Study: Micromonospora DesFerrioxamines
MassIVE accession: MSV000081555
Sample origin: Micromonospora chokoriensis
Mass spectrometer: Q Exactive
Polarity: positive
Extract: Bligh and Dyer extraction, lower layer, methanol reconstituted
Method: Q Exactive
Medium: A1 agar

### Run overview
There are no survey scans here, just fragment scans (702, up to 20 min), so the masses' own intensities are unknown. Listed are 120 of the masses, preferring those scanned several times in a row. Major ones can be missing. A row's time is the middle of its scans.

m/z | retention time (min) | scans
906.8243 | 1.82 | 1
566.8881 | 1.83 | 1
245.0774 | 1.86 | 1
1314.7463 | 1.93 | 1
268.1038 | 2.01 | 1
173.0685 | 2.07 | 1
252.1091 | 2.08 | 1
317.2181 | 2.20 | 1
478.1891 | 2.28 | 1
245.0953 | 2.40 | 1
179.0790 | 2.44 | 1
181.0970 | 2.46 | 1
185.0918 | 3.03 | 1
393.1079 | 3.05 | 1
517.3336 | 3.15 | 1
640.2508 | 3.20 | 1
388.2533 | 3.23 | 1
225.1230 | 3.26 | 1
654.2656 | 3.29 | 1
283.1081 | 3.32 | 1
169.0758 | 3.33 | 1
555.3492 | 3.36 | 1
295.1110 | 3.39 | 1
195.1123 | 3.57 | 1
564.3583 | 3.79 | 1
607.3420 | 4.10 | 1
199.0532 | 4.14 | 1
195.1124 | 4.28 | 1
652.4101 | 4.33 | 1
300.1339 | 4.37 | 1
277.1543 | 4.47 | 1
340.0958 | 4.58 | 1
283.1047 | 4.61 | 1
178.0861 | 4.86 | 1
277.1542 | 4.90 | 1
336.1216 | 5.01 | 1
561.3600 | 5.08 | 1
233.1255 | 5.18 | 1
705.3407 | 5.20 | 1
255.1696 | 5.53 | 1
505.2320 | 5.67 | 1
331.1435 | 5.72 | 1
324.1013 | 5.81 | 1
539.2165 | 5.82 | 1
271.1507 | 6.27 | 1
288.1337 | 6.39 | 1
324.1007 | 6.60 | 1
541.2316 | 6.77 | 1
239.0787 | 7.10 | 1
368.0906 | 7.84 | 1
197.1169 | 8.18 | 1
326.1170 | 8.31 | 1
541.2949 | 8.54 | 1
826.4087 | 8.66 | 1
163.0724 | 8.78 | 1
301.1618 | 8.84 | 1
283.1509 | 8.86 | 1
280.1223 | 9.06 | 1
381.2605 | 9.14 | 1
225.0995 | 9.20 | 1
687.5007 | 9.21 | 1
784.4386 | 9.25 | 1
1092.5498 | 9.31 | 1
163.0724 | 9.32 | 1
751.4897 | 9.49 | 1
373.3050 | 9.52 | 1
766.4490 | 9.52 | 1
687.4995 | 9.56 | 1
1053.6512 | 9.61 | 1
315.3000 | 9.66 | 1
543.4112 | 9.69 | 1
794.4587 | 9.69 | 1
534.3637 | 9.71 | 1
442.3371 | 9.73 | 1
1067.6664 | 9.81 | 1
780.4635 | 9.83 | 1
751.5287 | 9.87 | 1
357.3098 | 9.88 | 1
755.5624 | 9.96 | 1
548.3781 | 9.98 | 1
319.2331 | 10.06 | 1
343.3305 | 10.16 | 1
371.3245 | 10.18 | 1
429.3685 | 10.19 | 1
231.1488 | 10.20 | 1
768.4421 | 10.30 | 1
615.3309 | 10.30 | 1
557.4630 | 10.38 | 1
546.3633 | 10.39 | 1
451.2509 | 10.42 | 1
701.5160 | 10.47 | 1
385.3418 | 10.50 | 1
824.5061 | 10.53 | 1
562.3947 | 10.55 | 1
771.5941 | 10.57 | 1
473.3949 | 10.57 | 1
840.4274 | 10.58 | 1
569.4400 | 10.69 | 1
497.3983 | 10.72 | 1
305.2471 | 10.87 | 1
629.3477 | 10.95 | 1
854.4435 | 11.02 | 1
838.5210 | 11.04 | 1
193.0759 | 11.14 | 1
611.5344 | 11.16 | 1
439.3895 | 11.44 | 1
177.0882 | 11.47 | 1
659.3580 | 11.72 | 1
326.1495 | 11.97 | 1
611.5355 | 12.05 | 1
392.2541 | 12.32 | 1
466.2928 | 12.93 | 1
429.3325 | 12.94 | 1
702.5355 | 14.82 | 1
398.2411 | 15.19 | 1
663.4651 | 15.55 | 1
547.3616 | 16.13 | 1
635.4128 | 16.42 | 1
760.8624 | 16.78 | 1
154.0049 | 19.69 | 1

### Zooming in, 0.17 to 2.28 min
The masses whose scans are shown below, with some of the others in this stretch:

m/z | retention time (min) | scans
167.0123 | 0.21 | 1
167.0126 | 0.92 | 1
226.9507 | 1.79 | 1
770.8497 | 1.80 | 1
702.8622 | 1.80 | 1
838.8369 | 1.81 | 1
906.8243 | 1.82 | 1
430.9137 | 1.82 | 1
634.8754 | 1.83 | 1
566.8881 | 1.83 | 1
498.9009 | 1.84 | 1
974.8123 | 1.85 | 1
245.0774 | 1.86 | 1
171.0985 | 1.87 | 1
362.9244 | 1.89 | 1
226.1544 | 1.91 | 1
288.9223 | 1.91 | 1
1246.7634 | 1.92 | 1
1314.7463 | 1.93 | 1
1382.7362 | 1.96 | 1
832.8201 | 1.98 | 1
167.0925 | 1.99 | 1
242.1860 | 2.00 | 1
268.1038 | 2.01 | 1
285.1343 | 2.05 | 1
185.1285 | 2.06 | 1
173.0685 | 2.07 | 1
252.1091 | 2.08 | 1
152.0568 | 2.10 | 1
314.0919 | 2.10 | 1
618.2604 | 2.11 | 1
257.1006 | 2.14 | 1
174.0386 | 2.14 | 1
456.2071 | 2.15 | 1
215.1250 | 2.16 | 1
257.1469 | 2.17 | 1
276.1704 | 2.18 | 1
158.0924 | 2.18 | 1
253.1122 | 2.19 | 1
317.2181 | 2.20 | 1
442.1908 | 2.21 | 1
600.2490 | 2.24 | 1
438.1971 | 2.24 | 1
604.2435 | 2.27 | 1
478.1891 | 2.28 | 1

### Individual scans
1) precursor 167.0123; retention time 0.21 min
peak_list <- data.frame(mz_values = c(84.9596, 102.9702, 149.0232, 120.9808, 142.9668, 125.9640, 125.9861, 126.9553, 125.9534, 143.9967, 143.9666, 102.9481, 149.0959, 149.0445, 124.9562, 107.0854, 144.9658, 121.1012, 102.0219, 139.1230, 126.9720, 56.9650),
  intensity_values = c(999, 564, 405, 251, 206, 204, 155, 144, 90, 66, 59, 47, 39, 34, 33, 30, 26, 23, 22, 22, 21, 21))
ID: Reads as inorganic or metal-containing ion.

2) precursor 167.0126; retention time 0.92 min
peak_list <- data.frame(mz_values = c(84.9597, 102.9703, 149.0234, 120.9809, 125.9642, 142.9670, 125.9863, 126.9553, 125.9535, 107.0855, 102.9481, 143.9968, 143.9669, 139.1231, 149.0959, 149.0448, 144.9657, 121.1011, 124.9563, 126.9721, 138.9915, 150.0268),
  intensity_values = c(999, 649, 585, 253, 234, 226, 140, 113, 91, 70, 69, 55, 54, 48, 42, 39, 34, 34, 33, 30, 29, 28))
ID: Reads as inorganic or metal-containing ion.

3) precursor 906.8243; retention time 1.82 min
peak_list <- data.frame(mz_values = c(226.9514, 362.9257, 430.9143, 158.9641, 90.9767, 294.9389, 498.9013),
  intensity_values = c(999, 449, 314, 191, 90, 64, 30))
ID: Reads as salt cluster ion.

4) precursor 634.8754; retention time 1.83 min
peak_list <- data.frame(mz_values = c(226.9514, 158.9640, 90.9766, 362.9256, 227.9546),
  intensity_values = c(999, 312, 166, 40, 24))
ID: Reads as salt cluster ion.

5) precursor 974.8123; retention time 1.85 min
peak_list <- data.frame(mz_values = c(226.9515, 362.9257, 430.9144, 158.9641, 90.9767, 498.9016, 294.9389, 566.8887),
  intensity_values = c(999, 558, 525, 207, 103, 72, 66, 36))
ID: Reads as salt cluster ion.

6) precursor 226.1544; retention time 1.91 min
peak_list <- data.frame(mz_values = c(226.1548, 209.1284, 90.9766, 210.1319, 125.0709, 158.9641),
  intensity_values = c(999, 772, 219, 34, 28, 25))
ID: Ion C11H20N3O2+, likely [M+H]+ of C11H19N3O2; structure open.
Peak formulas, by exact mass: 209.1284 C11H17N2O2+ (NH3 lost); 226.1548 C11H20N3O2+ (precursor)
Possible structures for C11H19N3O2 [M+H]+ (probability): NCCCCC1NC(=O)C2CCCN2C1=O, p=0.35; other, p=0.65

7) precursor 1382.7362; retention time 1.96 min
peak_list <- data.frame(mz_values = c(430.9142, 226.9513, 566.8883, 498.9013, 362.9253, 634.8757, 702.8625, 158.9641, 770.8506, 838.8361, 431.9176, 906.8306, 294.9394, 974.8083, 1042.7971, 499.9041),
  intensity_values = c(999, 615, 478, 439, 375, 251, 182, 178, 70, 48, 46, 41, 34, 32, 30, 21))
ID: Reads as salt cluster ion.

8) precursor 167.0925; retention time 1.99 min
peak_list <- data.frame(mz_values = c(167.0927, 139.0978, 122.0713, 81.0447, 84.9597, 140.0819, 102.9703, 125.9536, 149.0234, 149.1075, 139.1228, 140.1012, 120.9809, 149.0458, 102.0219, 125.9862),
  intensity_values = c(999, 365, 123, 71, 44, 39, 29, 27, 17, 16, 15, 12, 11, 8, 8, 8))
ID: Tentatively 4-amino-5-formamidomethyl-2-methylpyrimidine, Cc1ncc(CNC=O)c(N)n1 (C7H10N4O, [M+H]+).
Peak formulas, by exact mass: 81.0447 C4H5N2+ (C3H6N2O lost); 122.0713 C6H8N3+ (CH3NO lost); 139.0978 C6H11N4+ (CO lost); 140.0819 C6H10N3O+ (HCN lost); 167.0927 C7H11N4O+ (precursor)
Possible structures for C7H10N4O [M+H]+ (probability): 4-amino-5-formamidomethyl-2-methylpyrimidine, Cc1ncc(CNC=O)c(N)n1, p=0.63; other, p=0.37

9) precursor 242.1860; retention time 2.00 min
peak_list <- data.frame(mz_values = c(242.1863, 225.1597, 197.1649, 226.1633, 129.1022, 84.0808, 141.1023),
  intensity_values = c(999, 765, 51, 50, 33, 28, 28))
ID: Ion C12H24N3O2+, likely [M+H]+ of C12H23N3O2; structure open.
Peak formulas, by exact mass: 129.1022 C6H13N2O+; 197.1649 C11H21N2O+ (CH3NO lost); 225.1597 C12H21N2O2+ (NH3 lost); 242.1863 C12H24N3O2+ (precursor)
Possible structures for C12H23N3O2 [M+H]+ (probability): 3-(4-aminobutyl)-6-(2-methylpropyl)piperazine-2,5-dione, CC(C)CC1NC(=O)C(CCCCN)NC1=O, p=0.40; 3-(4-aminobutyl)-6-[(2S)-butan-2-yl]piperazine-2,5-dione, CCC(C)C1NC(=O)C(CCCCN)NC1=O (in silico), p=0.10; other, p=0.50

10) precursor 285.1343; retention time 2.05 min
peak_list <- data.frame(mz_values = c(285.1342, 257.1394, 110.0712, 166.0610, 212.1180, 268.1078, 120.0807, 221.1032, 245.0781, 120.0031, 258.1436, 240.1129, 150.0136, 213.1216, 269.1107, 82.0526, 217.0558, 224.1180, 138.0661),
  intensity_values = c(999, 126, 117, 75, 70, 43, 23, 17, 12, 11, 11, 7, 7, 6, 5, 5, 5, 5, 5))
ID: [M+H]+ of C15H16N4O2; a weak lead is CYCLO(-HIS-PHE), O=C1NC(Cc2cnc[nH]2)C(=O)NC1Cc1ccccc1 or something close to it.
Peak formulas, by exact mass: 110.0712 C5H8N3+; 120.0807 C8H10N+; 166.0610 C7H8N3O2+; 212.1180 C13H14N3+ (C2H3NO2 lost); 221.1032 C10H13N4O2+ (C5H4 lost); 224.1180 C14H14N3+ (CH3NO2 lost); 240.1129 C14H14N3O+ (CH3NO lost); 257.1394 C14H17N4O+ (CO lost); 268.1078 C15H14N3O2+ (NH3 lost); 285.1342 C15H17N4O2+ (precursor)

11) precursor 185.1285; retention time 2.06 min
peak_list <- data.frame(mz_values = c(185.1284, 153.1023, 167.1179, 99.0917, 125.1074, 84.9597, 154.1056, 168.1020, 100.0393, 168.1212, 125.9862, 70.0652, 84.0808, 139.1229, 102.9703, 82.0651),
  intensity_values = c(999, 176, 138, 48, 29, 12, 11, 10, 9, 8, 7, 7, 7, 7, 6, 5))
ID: Ion formula C9H17N2O2+; adduct and structure open.
Peak formulas, by exact mass: 70.0652 C4H8N+; 99.0917 C5H11N2+ (C4H6O2 lost); 100.0393 C4H6NO2+ (C5H11N lost); 125.1074 C7H13N2+ (C2H4O2 lost); 153.1023 C8H13N2O+ (CH4O lost); 167.1179 C9H15N2O+ (H2O lost); 168.1020 C9H14NO2+ (NH3 lost); 185.1284 C9H17N2O2+ (precursor)

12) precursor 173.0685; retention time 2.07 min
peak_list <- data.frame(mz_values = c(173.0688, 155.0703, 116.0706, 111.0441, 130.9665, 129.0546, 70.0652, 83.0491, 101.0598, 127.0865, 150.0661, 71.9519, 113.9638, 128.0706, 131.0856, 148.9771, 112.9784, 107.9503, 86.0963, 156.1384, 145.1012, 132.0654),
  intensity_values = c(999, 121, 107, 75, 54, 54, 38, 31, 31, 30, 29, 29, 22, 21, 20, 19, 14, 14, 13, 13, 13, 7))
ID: Low-mass fragments fit 132.0654 C5H10NO3+, 129.0546 C6H9O3+, 128.0706 C6H10NO2+, 116.0706 C5H10NO2+, 111.0441 C6H7O2+, 101.0598 C5H9O2+, 83.0491 C5H7O+, 70.0652 C4H8N+.

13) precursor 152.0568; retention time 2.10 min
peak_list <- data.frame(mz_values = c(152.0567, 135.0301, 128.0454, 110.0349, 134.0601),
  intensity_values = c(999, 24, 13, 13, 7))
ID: Ion formula C5H6N5O+; adduct and structure open.
Peak formulas, by exact mass: 110.0349 C4H4N3O+ (CH2N2 lost); 135.0301 C5H3N4O+ (NH3 lost); 152.0567 C5H6N5O+ (precursor)

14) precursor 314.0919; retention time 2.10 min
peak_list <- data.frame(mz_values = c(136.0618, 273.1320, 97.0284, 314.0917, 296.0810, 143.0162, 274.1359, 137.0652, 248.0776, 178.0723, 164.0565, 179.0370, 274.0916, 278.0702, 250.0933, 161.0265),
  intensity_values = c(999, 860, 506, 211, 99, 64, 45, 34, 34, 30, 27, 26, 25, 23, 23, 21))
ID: Tentatively 5'-Deoxy-5'-(methylsulfinyl)adenosine, C[S+]([O-])CC1OC(n2cnc3c(N)ncnc32)C(O)C1O (C11H15N5O4S, [M+H]+). Likely class: 5'-deoxyribonucleosides.
Peak formulas, by exact mass: 97.0284 C5H5O2+; 136.0618 C5H6N5+; 143.0162 C6H7O2S+; 296.0810 C11H14N5O3S+ (H2O lost); 314.0917 C11H16N5O4S+ (precursor)
Possible structures for C11H15N5O4S [M+H]+ (probability): 5'-Deoxy-5'-(methylsulfinyl)adenosine, C[S+]([O-])CC1OC(n2cnc3c(N)ncnc32)C(O)C1O, p=0.68; other, p=0.32

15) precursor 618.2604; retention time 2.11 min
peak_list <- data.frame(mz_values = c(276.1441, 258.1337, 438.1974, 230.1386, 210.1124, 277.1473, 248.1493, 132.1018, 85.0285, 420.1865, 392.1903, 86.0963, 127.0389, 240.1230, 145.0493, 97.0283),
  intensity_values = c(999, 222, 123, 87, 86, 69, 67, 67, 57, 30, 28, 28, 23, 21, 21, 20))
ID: Ion C24H44NO17+, likely [M+H]+ of C24H43NO17; structure open.
Peak formulas, by exact mass: 85.0285 C4H5O2+; 132.1018 C6H14NO2+; 210.1124 C11H16NO3+; 230.1386 C11H20NO4+; 248.1493 C11H22NO5+; 258.1337 C12H20NO5+; 276.1441 C12H22NO6+; 438.1974 C18H32NO11+

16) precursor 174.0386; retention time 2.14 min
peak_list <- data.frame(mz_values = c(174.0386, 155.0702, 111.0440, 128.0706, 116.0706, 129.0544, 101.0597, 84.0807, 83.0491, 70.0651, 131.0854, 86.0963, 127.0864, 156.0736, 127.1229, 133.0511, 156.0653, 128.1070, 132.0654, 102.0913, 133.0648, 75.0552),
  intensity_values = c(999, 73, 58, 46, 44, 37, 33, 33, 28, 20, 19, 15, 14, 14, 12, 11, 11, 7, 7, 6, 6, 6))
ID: Ion formula C5H5N5NaO+; adduct and structure open. Another ion of the same compound would help confirm this.

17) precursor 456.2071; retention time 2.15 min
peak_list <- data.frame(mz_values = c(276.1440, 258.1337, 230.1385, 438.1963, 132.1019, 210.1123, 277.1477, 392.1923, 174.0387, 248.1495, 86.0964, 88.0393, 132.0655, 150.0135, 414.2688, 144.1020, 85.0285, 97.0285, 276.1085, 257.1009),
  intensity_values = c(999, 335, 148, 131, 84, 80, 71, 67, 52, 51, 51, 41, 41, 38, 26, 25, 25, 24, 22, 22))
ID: Ion formula C18H34NO12+; adduct and structure open.
Peak formulas, by exact mass: 86.0964 C5H12N+; 88.0393 C3H6NO2+; 132.0655 C5H10NO3+; 132.1019 C6H14NO2+; 174.0387 C6H8NO5+; 210.1123 C11H16NO3+; 230.1385 C11H20NO4+; 248.1495 C11H22NO5+; 258.1337 C12H20NO5+; 276.1440 C12H22NO6+; 392.1923 C17H30NO9+ (CH2O2 + H2O lost); 438.1963 C18H32NO11+ (H2O lost)

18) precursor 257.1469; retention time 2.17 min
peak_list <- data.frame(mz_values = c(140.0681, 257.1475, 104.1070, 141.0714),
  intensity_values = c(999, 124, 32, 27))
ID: Ion formula C10H22N2NaO4+; adduct and structure open.
Peak formulas, by exact mass: 140.0681 C5H11NNaO2+; 257.1475 C10H22N2NaO4+ (precursor)

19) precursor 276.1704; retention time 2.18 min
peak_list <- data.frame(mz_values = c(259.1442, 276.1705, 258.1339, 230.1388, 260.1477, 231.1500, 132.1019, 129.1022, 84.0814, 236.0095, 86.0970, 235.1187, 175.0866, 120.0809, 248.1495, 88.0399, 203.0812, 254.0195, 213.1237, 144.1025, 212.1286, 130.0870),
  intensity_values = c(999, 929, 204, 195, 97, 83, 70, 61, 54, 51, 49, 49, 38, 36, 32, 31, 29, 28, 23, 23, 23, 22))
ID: Tentative composition C15H22N3O2+. This spectrum alone may not be enough to confirm it.
Peak formulas, by exact mass: 84.0814 C5H10N+; 86.0970 C5H12N+; 129.1022 C6H13N2O+; 132.1019 C6H14NO2+; 231.1500 C14H19N2O+ (CH3NO lost); 259.1442 C15H19N2O2+ (NH3 lost); 276.1705 C15H22N3O2+ (precursor)

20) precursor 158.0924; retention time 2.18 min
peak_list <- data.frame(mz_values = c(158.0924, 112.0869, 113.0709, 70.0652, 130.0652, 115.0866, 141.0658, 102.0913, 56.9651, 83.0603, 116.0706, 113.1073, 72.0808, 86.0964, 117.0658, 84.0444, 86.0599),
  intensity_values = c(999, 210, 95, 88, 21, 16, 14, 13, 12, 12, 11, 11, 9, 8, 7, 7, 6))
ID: Ion C6H12N3O2+, likely [M+H]+ of C6H11N3O2; structure open. Likely class: Carboxylic acids and derivatives.
Peak formulas, by exact mass: 70.0652 C4H8N+ (C2H4N2O2 lost); 72.0808 C4H10N+ (C2H2N2O2 lost); 83.0603 C4H7N2+ (C2H5NO2 lost); 102.0913 C5H12NO+ (CN2O lost); 112.0869 C5H10N3+ (CH2O2 lost); 113.0709 C5H9N2O+ (CH3NO lost); 115.0866 C5H11N2O+ (HNCO lost); 116.0706 C5H10NO2+ (CH2N2 lost); 141.0658 C6H9N2O2+ (NH3 lost); 158.0924 C6H12N3O2+ (precursor)
Possible structures for C6H11N3O2 [M+H]+ (probability): 2-amino-5-(cyanoamino)pentanoic acid, N#CNCCCC(N)C(=O)O, p=0.30; NC1=NCCCC(C(=O)O)N1, p=0.23; 2-amino-2-(propyliminomethylimino)acetic acid, CCCN=CN=C(N)C(=O)O, p=0.04; other, p=0.43

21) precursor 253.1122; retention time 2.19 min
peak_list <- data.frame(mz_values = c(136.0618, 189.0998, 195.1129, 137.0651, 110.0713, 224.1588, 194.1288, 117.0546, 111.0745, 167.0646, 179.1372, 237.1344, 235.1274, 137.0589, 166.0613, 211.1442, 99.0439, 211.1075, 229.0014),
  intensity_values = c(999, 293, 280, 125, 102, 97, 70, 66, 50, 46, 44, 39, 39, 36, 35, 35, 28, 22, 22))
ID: [M+H]+ of C10H13N5O3; a weak lead is Deoxyadenosine, Nc1ncnc2c1ncn2C1CC(O)C(CO)O1 or something close to it. The selected precursor is its M+1 isotope peak.

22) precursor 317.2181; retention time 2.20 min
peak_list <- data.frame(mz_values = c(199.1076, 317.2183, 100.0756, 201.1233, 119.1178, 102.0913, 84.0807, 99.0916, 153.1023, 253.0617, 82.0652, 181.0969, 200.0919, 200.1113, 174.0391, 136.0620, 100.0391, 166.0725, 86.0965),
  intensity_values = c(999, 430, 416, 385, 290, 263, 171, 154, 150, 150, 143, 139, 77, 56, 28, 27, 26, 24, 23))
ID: Ion C14H29N4O4+, likely [M+H]+ of C14H28N4O4; structure open.
Peak formulas, by exact mass: 82.0652 C5H8N+; 84.0807 C5H10N+; 99.0916 C5H11N2+; 100.0756 C5H10NO+; 102.0913 C5H12NO+; 119.1178 C5H15N2O+; 153.1023 C8H13N2O+; 199.1076 C9H15N2O3+; 200.0919 C9H14NO4+; 201.1233 C9H17N2O3+; 317.2183 C14H29N4O4+ (precursor)
Possible structures for C14H28N4O4 [M+H]+ (probability): NCCCCCN(O)C(=O)CCC(=O)NCCCCC=NO (in silico), p=0.22; other, p=0.78

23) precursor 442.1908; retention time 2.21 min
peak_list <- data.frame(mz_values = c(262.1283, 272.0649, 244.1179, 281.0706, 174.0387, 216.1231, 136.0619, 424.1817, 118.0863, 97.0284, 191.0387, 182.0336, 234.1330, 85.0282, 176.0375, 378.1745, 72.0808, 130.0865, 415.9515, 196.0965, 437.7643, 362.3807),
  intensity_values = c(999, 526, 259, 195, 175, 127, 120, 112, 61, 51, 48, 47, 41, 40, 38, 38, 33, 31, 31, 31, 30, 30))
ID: Ion C17H32NO12+, likely [M+H]+ of C17H31NO12; structure open.
Peak formulas, by exact mass: 85.0282 C4H5O2+; 97.0284 C5H5O2+; 118.0863 C5H12NO2+; 174.0387 C6H8NO5+; 216.1231 C10H18NO4+; 234.1330 C10H20NO5+; 244.1179 C11H18NO5+; 262.1283 C11H20NO6+; 424.1817 C17H30NO11+ (H2O lost)

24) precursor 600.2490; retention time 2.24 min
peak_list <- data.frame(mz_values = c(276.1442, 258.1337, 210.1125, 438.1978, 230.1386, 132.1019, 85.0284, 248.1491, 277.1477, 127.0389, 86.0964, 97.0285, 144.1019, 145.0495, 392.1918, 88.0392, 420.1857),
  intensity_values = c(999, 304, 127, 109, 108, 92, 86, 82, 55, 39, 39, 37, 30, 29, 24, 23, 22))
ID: Ion formula C24H42NO16+; adduct and structure open.
Peak formulas, by exact mass: 85.0284 C4H5O2+; 132.1019 C6H14NO2+; 210.1125 C11H16NO3+; 230.1386 C11H20NO4+; 248.1491 C11H22NO5+; 258.1337 C12H20NO5+; 276.1442 C12H22NO6+; 438.1978 C18H32NO11+

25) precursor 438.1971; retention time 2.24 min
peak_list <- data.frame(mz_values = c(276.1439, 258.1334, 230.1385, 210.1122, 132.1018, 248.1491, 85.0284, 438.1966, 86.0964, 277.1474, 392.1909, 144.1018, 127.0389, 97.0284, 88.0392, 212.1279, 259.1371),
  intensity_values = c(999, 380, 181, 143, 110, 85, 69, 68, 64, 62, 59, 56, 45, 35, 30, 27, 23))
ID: Ion formula C18H32NO11+; adduct and structure open.
Peak formulas, by exact mass: 85.0284 C4H5O2+; 86.0964 C5H12N+; 127.0389 C6H7O3+; 132.1018 C6H14NO2+; 144.1018 C7H14NO2+; 210.1122 C11H16NO3+; 230.1385 C11H20NO4+; 248.1491 C11H22NO5+; 258.1334 C12H20NO5+; 276.1439 C12H22NO6+; 392.1909 C17H30NO9+ (CH2O2 lost); 438.1966 C18H32NO11+ (precursor)
Possible structures for C18H33NO12 [M+H-H2O]+ (probability): CC(C)CC(NCC1(O)OC(CO)C(OC2OC(CO)C(O)C(O)C2O)C1O)C(=O)O, p=0.10; CC(C)CC(NCC1(O)OCC(O)C(OC2OC(CO)C(O)C(O)C2O)C1O)C(=O)O, p=0.04; other, p=0.86

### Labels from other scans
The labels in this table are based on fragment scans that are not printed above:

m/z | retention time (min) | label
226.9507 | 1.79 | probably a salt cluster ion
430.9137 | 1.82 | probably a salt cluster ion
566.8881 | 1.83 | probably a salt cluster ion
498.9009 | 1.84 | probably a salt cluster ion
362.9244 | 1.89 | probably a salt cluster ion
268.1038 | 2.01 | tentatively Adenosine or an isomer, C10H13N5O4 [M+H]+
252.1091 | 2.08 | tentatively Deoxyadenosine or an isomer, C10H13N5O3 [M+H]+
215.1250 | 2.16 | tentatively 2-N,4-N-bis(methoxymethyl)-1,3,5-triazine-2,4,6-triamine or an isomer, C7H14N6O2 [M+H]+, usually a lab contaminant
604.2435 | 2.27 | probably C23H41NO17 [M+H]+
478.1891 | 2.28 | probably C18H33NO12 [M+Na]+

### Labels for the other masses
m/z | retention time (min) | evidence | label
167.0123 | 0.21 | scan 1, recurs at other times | probably an inorganic or metal-containing ion (perhaps background, or a peak's tail)
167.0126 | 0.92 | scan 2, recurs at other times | probably an inorganic or metal-containing ion (perhaps background, or a peak's tail)
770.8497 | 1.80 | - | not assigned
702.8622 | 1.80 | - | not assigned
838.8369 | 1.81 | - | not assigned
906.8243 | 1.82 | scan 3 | probably a salt cluster ion
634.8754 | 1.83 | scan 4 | probably a salt cluster ion
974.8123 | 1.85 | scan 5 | probably a salt cluster ion
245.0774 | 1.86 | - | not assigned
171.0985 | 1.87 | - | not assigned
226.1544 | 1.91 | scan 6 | probably C11H19N3O2 [M+H]+
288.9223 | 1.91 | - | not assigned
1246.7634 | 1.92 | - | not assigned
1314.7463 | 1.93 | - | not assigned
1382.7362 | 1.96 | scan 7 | probably a salt cluster ion
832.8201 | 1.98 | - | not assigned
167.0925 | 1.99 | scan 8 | tentatively 4-amino-5-formamidomethyl-2-methylpyrimidine, C7H10N4O [M+H]+
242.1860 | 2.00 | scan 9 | probably C12H23N3O2 [M+H]+
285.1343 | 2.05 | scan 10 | tentatively CYCLO(-HIS-PHE) or an isomer, C15H16N4O2 [M+H]+
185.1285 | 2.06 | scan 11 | C9H17N2O2+
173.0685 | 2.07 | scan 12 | not assigned
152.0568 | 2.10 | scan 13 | C5H6N5O+
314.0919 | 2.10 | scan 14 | tentatively 5'-Deoxy-5'-(methylsulfinyl)adenosine, C11H15N5O4S [M+H]+
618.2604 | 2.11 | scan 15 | probably C24H43NO17 [M+H]+
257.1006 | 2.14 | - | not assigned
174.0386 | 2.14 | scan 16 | probably C5H5N5NaO+
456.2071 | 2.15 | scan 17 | C18H34NO12+
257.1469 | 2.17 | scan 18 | C10H22N2NaO4+
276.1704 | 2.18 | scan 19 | tentatively C15H22N3O2+
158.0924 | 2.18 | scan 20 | probably C6H11N3O2 [M+H]+
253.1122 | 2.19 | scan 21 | perhaps an isotope peak of C10H14N5O3+
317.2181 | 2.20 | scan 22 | probably C14H28N4O4 [M+H]+
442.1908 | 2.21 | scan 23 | probably C17H31NO12 [M+H]+
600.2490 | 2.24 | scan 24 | C24H42NO16+
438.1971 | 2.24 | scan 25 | C18H32NO11+